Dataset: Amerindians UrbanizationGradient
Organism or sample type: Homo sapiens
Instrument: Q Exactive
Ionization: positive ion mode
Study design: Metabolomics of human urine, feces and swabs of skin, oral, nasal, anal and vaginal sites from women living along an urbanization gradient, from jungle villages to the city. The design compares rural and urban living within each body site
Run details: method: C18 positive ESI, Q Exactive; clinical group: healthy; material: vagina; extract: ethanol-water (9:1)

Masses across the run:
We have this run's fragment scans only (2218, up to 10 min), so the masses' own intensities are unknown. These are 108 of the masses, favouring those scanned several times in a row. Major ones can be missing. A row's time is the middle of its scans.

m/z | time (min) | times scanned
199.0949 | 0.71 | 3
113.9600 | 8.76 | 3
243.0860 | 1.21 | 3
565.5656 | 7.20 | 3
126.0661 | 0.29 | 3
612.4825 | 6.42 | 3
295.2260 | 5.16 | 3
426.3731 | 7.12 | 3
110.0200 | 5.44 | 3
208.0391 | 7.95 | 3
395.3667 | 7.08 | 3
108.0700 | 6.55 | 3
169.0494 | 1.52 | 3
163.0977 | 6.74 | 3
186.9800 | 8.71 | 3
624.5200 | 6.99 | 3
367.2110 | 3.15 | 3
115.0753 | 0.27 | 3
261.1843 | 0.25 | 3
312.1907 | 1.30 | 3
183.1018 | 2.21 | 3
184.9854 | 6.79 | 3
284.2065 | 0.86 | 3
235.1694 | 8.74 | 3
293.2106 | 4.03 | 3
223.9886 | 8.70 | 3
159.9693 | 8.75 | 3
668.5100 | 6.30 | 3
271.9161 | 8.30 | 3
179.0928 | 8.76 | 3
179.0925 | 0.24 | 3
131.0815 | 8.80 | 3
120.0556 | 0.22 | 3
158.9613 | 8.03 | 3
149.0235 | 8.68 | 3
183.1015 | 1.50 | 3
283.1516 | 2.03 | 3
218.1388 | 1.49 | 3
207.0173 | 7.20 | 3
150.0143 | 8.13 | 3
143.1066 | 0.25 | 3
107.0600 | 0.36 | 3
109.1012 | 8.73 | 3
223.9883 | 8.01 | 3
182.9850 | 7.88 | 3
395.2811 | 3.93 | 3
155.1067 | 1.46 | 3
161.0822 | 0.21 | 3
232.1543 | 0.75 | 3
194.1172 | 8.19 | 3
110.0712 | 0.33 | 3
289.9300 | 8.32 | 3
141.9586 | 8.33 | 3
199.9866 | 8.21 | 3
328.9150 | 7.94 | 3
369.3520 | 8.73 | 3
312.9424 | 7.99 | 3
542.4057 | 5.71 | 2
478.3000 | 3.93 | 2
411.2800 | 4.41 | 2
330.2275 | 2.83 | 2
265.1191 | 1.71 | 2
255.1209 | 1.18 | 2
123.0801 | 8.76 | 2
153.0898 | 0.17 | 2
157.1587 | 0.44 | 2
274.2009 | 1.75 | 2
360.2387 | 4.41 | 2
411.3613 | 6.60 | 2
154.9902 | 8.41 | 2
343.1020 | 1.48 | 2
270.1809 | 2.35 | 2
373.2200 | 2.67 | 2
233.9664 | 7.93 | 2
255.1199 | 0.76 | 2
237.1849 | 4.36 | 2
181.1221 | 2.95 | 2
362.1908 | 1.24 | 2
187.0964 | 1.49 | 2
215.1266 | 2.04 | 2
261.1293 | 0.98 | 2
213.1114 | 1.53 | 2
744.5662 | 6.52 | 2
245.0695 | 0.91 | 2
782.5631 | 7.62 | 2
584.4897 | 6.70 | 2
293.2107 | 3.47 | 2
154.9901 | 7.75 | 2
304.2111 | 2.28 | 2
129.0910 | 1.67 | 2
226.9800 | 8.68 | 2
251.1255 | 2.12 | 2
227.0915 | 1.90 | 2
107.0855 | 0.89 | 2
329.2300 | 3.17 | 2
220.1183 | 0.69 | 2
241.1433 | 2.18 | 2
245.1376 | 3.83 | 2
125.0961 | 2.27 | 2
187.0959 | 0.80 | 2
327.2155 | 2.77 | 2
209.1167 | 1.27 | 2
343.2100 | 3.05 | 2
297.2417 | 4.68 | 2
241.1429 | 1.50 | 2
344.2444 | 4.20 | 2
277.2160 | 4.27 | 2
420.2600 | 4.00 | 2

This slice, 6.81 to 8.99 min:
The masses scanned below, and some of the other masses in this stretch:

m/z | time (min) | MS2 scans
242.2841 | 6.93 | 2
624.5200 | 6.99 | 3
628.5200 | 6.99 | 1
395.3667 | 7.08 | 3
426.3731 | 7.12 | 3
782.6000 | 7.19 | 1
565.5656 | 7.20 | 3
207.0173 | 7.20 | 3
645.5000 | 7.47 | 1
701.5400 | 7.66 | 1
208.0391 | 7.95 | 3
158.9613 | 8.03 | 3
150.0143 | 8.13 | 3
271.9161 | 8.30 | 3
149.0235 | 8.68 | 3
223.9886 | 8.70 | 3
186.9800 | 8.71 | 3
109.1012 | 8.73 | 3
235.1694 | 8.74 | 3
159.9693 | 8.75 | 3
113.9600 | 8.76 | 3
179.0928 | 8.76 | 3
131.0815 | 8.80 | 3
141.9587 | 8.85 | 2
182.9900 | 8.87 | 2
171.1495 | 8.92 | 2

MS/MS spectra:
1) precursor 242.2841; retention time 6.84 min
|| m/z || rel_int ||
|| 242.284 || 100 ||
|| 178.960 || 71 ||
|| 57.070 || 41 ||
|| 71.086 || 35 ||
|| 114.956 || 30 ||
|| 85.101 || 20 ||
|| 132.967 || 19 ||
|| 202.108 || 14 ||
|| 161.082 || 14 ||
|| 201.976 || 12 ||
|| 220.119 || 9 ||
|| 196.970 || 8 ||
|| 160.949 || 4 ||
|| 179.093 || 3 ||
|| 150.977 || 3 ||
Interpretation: Ion formula C16H36N+; adduct and structure open.

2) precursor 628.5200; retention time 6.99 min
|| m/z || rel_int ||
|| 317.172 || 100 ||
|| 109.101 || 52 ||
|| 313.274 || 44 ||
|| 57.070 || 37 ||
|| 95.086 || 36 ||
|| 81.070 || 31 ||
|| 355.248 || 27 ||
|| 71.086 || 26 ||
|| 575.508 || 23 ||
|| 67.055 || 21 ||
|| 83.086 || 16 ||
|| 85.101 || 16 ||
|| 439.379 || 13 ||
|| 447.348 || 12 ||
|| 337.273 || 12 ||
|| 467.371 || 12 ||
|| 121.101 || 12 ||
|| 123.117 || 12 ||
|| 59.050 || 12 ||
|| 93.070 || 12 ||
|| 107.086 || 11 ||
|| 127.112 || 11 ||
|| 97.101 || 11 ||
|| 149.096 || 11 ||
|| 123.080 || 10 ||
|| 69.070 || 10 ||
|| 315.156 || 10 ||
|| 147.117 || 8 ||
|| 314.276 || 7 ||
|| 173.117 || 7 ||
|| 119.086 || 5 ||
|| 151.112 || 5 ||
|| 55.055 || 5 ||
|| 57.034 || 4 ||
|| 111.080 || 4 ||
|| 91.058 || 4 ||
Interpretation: Small ions: 149.096 C10H13O+, 147.117 C11H15+, 123.117 C9H15+, 109.101 C8H13+, 107.086 C8H11+, 97.101 C7H13+, 95.086 C7H11+, 93.070 C7H9+, 85.101 C6H13+, 83.086 C6H11+, 81.070 C6H9+, 71.086 C5H11+, 69.070 C5H9+, 67.055 C5H7+, 59.050 C3H7O+, 57.070 C4H9+. Formula: undetermined. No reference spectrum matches.

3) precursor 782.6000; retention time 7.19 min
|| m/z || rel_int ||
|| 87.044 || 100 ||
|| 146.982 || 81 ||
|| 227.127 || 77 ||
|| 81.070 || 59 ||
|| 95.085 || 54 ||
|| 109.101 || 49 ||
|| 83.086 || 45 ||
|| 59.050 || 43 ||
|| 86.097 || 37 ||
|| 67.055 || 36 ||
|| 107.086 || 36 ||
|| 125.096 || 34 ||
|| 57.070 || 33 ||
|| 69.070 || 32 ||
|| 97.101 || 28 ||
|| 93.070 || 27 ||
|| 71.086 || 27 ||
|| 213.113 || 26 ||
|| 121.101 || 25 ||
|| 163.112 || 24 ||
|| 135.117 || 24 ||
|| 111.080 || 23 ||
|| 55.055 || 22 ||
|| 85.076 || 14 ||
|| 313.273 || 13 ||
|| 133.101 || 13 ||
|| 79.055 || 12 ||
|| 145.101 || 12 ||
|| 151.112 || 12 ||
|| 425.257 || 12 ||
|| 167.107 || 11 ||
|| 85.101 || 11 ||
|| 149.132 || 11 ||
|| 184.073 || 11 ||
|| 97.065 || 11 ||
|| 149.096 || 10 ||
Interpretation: Small ions: 151.112 C10H15O+, 149.132 C11H17+, 145.101 C11H13+, 135.117 C10H15+, 111.080 C7H11O+, 109.101 C8H13+, 107.086 C8H11+, 97.101 C7H13+, 95.085 C7H11+, 93.070 C7H9+, 87.044 C4H7O2+, 86.097 C5H12N+, 85.101 C6H13+, 85.076 C4H9N2+, 83.086 C6H11+, 81.070 C6H9+, 79.055 C6H7+, 71.086 C5H11+, 69.070 C5H9+, 67.055 C5H7+, 59.050 C3H7O+, 57.070 C4H9+, 55.055 C4H7+. Formula: undetermined. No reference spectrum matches.

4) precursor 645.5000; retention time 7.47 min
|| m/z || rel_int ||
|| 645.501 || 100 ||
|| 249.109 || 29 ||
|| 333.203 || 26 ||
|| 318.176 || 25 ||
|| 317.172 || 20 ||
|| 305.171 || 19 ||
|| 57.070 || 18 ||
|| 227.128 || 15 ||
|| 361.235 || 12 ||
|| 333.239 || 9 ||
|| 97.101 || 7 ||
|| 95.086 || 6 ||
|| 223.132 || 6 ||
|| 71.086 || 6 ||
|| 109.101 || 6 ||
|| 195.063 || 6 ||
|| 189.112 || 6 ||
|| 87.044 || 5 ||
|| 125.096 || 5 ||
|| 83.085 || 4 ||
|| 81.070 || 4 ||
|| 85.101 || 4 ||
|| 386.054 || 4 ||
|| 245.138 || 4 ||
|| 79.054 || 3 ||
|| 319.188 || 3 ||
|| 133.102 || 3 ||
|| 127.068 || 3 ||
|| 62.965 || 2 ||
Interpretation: Small ions: 109.101 C8H13+, 97.101 C7H13+, 95.086 C7H11+, 87.044 C4H7O2+, 85.101 C6H13+, 83.085 C6H11+, 81.070 C6H9+, 79.054 C6H7+, 71.086 C5H11+, 57.070 C4H9+. Formula: undetermined. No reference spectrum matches.

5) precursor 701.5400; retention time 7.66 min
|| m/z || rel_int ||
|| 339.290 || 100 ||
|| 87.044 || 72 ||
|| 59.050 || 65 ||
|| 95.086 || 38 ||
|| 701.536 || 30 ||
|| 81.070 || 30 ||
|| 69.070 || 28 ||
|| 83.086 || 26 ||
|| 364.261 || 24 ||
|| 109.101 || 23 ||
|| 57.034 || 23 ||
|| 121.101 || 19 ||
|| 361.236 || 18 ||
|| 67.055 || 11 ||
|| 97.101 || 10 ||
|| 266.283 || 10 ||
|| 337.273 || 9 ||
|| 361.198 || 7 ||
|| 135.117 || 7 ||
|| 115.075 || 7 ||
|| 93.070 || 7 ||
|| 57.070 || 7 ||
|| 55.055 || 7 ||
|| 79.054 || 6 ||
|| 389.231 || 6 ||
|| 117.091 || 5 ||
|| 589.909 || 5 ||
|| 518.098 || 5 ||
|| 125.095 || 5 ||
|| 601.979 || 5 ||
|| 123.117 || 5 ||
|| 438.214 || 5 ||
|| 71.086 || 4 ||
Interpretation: Small ions: 135.117 C10H15+, 109.101 C8H13+, 97.101 C7H13+, 95.086 C7H11+, 93.070 C7H9+, 87.044 C4H7O2+, 83.086 C6H11+, 81.070 C6H9+, 79.054 C6H7+, 69.070 C5H9+, 67.055 C5H7+, 59.050 C3H7O+, 57.070 C4H9+, 57.034 C3H5O+, 55.055 C4H7+. Formula: undetermined. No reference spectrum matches.

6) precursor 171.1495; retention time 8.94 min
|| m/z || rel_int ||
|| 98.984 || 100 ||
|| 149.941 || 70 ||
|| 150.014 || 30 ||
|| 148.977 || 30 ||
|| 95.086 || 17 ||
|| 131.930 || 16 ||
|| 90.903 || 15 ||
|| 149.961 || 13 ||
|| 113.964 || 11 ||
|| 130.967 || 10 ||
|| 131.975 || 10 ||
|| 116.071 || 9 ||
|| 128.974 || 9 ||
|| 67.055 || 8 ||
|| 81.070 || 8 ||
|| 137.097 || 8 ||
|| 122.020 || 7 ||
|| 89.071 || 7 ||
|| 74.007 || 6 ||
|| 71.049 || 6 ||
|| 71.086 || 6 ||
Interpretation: Ion formula C9H19N2O+; adduct and structure open. This scan alone may not settle the call. Much of the strong signal is not assigned to this ion.

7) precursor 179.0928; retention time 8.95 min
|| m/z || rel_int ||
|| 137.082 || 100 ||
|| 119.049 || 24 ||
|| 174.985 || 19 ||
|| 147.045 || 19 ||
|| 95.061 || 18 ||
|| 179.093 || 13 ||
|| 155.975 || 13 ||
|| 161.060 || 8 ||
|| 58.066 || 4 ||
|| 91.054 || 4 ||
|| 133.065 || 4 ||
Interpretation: Best ion formula, uncertain: C8H11N4O+. The call may need more than this one scan.
Peak formulas, by exact mass: 179.093 = C8H11N4O+ precursor; 137.082 = C6H9N4+ loss of C2H2O; 95.061 = C5H7N2+ loss of C3H4N2O; 58.066 = C3H8N+

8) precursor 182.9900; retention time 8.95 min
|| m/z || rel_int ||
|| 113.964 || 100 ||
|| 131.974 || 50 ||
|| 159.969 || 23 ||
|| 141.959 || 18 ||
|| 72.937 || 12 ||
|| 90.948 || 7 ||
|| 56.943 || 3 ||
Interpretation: Likely inorganic or metal-containing ion.

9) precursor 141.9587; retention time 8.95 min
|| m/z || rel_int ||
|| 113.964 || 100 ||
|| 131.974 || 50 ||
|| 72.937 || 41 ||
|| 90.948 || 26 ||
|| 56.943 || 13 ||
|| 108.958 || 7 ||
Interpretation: Likely inorganic or metal-containing ion.

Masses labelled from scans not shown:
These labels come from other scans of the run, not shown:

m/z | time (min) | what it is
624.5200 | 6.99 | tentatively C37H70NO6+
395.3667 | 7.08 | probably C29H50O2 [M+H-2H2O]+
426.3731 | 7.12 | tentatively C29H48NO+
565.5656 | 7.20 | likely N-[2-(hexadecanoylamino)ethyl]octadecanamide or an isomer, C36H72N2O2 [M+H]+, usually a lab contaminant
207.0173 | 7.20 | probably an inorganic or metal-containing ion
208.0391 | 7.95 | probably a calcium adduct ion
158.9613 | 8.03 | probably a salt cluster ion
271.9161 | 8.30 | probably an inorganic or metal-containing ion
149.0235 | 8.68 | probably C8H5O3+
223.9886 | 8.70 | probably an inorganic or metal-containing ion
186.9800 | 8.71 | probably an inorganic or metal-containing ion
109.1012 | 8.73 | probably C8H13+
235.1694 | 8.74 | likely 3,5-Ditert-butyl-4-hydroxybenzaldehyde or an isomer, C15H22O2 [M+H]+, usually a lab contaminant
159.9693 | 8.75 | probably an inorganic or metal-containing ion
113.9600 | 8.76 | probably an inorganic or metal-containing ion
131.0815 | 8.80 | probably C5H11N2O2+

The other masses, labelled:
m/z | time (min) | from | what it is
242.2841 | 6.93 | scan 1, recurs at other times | probably C16H36N+ (perhaps background, or a peak's tail)
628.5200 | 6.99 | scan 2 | no label
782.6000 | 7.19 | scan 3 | no label
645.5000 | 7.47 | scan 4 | no label
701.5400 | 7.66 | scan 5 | no label
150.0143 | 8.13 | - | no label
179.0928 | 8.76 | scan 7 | tentatively C8H11N4O+
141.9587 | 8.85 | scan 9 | probably an inorganic or metal-containing ion
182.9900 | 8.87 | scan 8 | probably an inorganic or metal-containing ion
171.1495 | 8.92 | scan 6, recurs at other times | probably C9H19N2O+ (the spectrum may be mixed) (perhaps background, or a peak's tail)